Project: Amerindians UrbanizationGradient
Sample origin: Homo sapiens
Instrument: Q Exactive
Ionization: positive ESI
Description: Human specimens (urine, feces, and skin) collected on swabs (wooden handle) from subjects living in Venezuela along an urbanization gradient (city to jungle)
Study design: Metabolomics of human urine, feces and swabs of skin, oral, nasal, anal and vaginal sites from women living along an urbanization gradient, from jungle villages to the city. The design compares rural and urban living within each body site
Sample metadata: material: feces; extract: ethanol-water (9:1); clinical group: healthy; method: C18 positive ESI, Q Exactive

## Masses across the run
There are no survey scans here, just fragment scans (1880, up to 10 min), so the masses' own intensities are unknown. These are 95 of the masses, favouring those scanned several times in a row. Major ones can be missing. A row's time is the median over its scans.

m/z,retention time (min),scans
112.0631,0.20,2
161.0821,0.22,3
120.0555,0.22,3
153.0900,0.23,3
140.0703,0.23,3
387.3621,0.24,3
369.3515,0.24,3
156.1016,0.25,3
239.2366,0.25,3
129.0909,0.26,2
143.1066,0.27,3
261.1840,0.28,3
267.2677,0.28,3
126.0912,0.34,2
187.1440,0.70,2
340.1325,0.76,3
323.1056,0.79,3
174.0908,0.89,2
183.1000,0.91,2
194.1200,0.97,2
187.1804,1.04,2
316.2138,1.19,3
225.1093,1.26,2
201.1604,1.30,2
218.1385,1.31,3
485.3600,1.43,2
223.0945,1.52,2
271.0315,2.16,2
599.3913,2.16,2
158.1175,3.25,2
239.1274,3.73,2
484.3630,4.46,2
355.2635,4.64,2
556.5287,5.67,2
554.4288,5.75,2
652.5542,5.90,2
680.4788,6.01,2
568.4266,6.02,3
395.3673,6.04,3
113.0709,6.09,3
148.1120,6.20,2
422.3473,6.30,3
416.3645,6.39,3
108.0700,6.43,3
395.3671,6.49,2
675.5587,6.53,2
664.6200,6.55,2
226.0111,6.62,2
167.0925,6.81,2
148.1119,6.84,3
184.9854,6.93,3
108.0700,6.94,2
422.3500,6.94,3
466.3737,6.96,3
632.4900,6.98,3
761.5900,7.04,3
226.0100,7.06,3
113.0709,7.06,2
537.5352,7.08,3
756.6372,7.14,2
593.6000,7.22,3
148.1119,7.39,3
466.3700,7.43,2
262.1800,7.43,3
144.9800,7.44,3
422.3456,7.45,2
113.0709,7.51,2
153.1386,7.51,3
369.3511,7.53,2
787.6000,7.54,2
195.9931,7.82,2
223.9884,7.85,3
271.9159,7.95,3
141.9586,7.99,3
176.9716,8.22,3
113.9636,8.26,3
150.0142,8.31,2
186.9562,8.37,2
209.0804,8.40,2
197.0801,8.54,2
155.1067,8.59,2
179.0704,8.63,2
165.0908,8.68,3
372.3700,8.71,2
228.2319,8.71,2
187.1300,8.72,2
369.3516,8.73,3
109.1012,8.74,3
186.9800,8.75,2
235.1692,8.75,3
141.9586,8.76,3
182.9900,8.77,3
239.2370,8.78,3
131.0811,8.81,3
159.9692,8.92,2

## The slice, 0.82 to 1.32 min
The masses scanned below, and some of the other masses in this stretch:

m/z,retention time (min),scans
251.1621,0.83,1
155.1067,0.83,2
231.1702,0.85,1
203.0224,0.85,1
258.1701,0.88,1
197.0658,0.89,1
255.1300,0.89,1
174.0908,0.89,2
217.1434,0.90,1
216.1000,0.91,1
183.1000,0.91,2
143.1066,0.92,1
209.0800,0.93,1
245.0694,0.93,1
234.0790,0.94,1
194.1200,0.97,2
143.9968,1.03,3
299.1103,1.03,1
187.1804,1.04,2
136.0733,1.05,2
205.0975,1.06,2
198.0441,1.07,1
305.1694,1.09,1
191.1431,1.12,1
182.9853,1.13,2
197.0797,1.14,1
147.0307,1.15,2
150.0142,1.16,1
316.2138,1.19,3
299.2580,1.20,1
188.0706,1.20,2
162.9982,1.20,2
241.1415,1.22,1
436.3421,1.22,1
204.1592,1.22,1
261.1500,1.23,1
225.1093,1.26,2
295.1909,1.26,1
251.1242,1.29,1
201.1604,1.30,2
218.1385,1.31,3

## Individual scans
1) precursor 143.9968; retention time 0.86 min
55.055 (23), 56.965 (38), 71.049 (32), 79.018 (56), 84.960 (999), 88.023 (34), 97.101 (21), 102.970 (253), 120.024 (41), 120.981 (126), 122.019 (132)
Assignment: Likely inorganic or metal-containing ion. (p = 0.80)

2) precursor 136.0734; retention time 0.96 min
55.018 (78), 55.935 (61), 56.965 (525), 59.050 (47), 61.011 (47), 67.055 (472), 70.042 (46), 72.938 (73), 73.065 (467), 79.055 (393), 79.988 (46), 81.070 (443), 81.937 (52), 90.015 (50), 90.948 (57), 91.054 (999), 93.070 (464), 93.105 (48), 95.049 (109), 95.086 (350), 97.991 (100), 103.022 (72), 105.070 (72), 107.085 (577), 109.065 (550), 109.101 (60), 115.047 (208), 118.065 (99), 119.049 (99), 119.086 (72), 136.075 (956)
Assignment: The ion is C6H11NNaO+. This ion alone may not settle the call.

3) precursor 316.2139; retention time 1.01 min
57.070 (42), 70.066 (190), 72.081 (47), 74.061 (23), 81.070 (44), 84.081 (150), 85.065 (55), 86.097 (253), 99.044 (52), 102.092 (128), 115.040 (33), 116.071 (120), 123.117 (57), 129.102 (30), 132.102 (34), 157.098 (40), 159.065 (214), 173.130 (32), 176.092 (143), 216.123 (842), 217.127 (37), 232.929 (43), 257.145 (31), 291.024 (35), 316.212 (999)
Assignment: [M+H]+ of C16H29NO5; best candidate, uncertain: COC(=O)CCC(=O)OCCN1C(C)(C)CC(O)CC1(C)C. (p = 0.54).
Annotated peaks:
- 316.212 precursor
- 216.123 C10H18NO4+ (loss of C6H12O)
- 176.092 C7H14NO4+ (loss of C9H16O)
- 159.065 C7H11O4+ (loss of C9H19NO)
- 132.102 C6H14NO2+ (loss of C10H16O3)
- 123.117 C9H15+ (loss of C7H15NO5)
- 116.071 C5H10NO2+
- 102.092 C5H12NO+
- 99.044 C5H7O2+
- 86.097 C5H12N+
- 85.065 C5H9O+
- 84.081 C5H10N+
- 81.070 C6H9+
- 72.081 C4H10N+
- 70.066 C4H8N+
- 57.070 C4H9+
Possible structures for C16H29NO5 [M+H]+ (probability):
- COC(=O)CCC(=O)OCCN1C(C)(C)CC(O)CC1(C)C, p=54%
- C=C(CC(=O)OC)OOCCN1C(C)(C)CC(O)CC1(C)C, p=4%
- other, p=42%

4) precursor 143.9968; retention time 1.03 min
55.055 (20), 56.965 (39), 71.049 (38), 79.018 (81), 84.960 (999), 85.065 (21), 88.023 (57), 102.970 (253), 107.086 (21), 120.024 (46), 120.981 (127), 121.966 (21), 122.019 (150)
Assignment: Likely inorganic or metal-containing ion. (p = 0.80)

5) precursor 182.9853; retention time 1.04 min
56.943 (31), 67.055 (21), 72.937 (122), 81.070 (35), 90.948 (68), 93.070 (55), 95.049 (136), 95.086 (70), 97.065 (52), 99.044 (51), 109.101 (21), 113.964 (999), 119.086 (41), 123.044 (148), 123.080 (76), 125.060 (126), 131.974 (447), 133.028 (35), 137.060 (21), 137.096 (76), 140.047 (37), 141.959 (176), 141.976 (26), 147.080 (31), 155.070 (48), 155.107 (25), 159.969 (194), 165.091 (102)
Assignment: Reads as iron adduct ion (FeC5H7N2O2+). A better scan would help confirm this. (p = 0.92)

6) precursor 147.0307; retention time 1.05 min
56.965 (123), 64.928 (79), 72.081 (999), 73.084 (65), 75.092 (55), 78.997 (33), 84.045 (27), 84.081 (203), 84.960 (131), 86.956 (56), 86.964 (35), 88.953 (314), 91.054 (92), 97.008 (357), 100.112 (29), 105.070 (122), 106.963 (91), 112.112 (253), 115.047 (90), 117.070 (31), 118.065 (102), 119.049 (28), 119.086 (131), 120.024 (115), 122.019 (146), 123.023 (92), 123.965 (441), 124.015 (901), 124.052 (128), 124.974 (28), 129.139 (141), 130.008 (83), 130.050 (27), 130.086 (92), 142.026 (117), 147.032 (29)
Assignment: No confident formula. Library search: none.

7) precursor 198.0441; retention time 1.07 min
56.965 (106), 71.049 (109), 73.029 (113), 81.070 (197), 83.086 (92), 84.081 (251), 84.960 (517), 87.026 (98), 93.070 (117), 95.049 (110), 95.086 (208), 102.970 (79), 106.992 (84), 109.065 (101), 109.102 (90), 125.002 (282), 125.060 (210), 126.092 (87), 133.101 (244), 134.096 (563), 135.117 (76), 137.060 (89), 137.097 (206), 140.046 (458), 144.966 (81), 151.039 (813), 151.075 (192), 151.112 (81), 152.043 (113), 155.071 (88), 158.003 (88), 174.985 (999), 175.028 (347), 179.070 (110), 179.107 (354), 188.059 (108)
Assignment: Low-mass fragments fit 109.065 C7H9O+, 93.070 C7H9+, 81.070 C6H9+, 73.029 C3H5O2+, 71.049 C4H7O+. No confident formula. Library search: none.

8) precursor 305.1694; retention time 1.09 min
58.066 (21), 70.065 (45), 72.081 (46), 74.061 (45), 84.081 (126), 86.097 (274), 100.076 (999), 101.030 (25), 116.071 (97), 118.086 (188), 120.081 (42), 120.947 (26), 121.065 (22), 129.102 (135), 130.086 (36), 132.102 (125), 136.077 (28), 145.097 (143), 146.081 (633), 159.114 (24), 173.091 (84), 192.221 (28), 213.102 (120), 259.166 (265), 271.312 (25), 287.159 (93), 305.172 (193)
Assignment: Likely formula C13H24N2O6 ([M+H]+, ion C13H25N2O6+). (p = 0.97). Class: Carboxylic acids and derivatives.
Annotated peaks:
- 305.172 precursor
- 287.159 C13H23N2O5+ (loss of H2O)
- 259.166 C12H23N2O4+ (loss of CH2O2)
- 173.091 C7H13N2O3+ (loss of C6H12O3)
- 146.081 C6H12NO3+ (loss of C7H13NO3)
- 145.097 C6H13N2O2+ (loss of C7H12O4)
- 132.102 C6H14NO2+ (loss of C7H11NO4)
- 129.102 C6H13N2O+ (loss of C7H12O5)
- 120.081 C8H10N+
- 118.086 C5H12NO2+ (loss of C8H13NO4)
- 116.071 C5H10NO2+ (loss of C8H15NO4)
- 100.076 C5H10NO+
- 86.097 C5H12N+
- 84.081 C5H10N+
- 74.061 C3H8NO+
- 72.081 C4H10N+
- 70.065 C4H8N+
Possible structures for C13H24N2O6 [M+H]+ (probability):
- CCC(C)C(NC(=O)C(NC(C)C(=O)O)C(C)O)C(=O)O (in silico), p=5%
- CCC(C)C(NC(=O)C(C)NC(C(=O)O)C(C)O)C(=O)O (in silico), p=5%
- other, p=90%

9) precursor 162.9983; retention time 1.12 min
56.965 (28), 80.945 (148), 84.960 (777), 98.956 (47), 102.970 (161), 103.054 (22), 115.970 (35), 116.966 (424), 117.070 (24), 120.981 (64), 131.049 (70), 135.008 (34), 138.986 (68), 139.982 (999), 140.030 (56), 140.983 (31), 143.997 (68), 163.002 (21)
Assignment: Likely inorganic or metal-containing ion. A better scan would help confirm this. (p = 0.78)

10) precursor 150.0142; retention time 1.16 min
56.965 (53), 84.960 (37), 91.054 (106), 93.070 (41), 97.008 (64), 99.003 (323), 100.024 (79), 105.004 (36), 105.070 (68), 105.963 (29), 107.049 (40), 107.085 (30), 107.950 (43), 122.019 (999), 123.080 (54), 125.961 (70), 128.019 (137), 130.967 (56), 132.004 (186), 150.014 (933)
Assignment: Losses from the precursor: H2O to 132.004, CO to 122.019. No confident formula. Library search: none.

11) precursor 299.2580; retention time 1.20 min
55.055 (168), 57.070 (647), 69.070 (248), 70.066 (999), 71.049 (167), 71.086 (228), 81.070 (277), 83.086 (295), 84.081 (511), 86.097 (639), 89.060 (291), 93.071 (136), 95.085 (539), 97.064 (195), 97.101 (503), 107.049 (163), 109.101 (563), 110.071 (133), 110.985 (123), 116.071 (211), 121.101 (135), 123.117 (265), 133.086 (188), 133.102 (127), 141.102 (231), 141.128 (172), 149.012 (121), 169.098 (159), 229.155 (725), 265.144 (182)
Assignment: Low-mass fragments fit 141.128 C9H17O+, 133.086 C6H13O3+, 123.117 C9H15+, 109.101 C8H13+, 97.101 C7H13+, 95.085 C7H11+, 93.071 C7H9+, 89.060 C4H9O2+, 86.097 C5H12N+, 84.081 C5H10N+, 83.086 C6H11+, 81.070 C6H9+, 71.086 C5H11+, 71.049 C4H7O+, 70.066 C4H8N+, 69.070 C5H9+, 57.070 C4H9+, 55.055 C4H7+. Often a marker: 133.086 (polyethylene glycol unit), 89.060 (polyethylene glycol unit), 86.097 (leucine or isoleucine immonium); isomers are possible. No confident formula. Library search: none.

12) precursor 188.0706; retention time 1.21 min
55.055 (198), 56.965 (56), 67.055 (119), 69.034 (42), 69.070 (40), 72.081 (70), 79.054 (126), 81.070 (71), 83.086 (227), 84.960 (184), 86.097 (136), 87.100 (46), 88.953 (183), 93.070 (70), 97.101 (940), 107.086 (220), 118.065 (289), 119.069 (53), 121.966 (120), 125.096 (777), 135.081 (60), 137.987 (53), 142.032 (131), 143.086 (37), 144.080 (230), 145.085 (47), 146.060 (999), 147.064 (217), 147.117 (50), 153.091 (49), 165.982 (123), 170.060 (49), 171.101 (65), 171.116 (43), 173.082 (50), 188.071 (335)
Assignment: Ion formula probably C11H10NO2+. Much of the strong signal is not assigned to this ion.

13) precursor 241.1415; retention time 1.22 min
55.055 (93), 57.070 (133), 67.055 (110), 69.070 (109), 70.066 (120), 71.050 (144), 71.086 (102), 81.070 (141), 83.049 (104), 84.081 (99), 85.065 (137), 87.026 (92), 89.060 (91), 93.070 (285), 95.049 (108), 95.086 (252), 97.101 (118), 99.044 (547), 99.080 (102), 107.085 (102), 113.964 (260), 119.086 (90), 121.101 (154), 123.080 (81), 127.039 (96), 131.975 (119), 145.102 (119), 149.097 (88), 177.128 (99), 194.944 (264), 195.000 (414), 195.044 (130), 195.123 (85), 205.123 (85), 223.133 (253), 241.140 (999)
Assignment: Low-mass fragments fit 119.086 C9H11+, 107.085 C8H11+, 99.044 C5H7O2+, 97.101 C7H13+, 89.060 C4H9O2+, 85.065 C5H9O+, 84.081 C5H10N+, 71.086 C5H11+, 71.050 C4H7O+, 70.066 C4H8N+, 69.070 C5H9+, 57.070 C4H9+, 55.055 C4H7+. Often a marker: 89.060 (polyethylene glycol unit), 84.081 (lysine or pipecolate immonium), 70.066 (proline immonium); isomers are possible. No confident formula. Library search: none.

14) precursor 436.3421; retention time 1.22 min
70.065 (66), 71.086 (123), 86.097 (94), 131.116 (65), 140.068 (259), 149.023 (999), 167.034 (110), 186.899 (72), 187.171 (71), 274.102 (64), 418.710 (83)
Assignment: Ion formula probably C26H46NO4+. (p = 0.72). Class: Benzene and substituted derivatives.
Annotated peaks:
- 167.034 C8H7O4+
- 149.023 C8H5O3+
- 86.097 C5H12N+
- 71.086 C5H11+
- 70.065 C4H8N+

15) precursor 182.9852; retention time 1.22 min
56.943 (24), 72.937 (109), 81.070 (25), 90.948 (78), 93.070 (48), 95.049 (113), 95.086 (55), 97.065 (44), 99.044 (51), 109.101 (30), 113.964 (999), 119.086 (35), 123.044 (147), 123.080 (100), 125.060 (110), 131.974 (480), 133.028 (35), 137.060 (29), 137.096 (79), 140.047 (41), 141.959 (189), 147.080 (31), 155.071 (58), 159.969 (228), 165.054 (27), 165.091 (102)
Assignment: Reads as iron adduct ion (FeC5H7N2O2+). A better scan would help confirm this. (p = 0.92)

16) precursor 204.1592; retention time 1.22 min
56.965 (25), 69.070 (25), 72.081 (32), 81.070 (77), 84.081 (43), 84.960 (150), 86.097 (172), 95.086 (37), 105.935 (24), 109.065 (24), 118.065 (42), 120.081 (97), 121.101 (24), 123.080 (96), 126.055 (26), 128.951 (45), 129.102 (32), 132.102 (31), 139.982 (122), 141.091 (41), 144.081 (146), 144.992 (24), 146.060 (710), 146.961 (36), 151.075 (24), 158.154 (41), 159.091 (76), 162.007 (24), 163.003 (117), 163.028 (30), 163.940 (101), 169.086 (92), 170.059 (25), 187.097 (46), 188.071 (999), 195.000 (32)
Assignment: The ion is C10H22NO3+. A better scan would help confirm this. Much of the strong signal is not assigned to this ion.

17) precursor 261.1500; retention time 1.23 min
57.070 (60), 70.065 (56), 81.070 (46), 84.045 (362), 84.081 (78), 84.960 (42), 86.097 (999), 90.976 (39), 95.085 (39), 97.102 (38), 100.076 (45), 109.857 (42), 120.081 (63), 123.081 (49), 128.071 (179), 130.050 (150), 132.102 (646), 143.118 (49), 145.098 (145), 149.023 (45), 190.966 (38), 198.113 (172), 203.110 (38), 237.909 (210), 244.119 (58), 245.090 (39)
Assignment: Low-mass fragments fit 57.070 C4H9+. No confident formula. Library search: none.

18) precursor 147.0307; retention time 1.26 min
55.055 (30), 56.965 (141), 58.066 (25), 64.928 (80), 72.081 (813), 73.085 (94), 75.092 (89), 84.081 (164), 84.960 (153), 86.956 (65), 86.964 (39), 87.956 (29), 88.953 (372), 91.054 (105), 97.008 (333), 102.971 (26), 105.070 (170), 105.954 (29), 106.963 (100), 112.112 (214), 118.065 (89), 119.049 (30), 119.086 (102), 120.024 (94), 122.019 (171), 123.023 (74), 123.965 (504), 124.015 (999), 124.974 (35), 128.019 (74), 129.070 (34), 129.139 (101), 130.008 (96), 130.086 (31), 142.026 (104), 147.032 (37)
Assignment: No confident formula. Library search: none.

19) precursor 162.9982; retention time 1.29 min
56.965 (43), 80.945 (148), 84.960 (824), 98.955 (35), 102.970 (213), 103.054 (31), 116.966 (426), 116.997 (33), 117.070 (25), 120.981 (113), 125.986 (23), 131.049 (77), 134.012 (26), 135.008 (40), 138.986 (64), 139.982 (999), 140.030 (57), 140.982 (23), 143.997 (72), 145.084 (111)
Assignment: Likely inorganic or metal-containing ion. A better scan would help confirm this. (p = 0.78)

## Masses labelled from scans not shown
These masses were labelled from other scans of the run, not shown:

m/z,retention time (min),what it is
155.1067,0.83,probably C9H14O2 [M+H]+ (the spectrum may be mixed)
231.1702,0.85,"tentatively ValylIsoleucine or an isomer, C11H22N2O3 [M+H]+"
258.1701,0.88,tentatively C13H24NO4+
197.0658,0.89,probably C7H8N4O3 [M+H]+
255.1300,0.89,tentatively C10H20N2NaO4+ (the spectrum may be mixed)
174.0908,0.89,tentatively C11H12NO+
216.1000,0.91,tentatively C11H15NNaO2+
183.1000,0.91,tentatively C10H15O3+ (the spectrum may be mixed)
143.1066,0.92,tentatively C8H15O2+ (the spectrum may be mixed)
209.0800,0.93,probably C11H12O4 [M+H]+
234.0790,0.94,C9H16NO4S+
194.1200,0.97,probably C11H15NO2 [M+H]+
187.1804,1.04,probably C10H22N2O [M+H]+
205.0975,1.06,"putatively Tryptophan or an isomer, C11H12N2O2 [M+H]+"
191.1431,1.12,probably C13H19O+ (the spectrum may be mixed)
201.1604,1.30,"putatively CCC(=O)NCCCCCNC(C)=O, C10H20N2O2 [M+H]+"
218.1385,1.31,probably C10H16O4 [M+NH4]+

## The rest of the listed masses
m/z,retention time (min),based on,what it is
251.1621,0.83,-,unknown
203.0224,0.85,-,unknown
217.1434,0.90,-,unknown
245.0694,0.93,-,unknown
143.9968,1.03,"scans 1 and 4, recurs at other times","probably an inorganic or metal-containing ion (perhaps background, or a peak's tail)"
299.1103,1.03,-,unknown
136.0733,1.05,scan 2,probably C6H11NNaO+
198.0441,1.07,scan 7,unknown
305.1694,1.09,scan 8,probably C13H24N2O6 [M+H]+
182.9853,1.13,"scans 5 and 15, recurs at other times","probably an iron adduct ion (perhaps background, or a peak's tail)"
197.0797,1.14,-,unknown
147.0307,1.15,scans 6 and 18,unknown
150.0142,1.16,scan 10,unknown
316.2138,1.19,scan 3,"tentatively COC(=O)CCC(=O)OCCN1C(C)(C)CC(O)CC1(C)C, C16H29NO5 [M+H]+, usually a lab contaminant"
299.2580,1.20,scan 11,unknown
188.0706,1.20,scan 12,tentatively C11H10NO2+ (the spectrum may be mixed)
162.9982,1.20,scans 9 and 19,probably an inorganic or metal-containing ion
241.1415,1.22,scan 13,unknown
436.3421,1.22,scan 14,tentatively C26H46NO4+
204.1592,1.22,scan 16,probably C10H22NO3+ (the spectrum may be mixed)
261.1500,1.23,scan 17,unknown
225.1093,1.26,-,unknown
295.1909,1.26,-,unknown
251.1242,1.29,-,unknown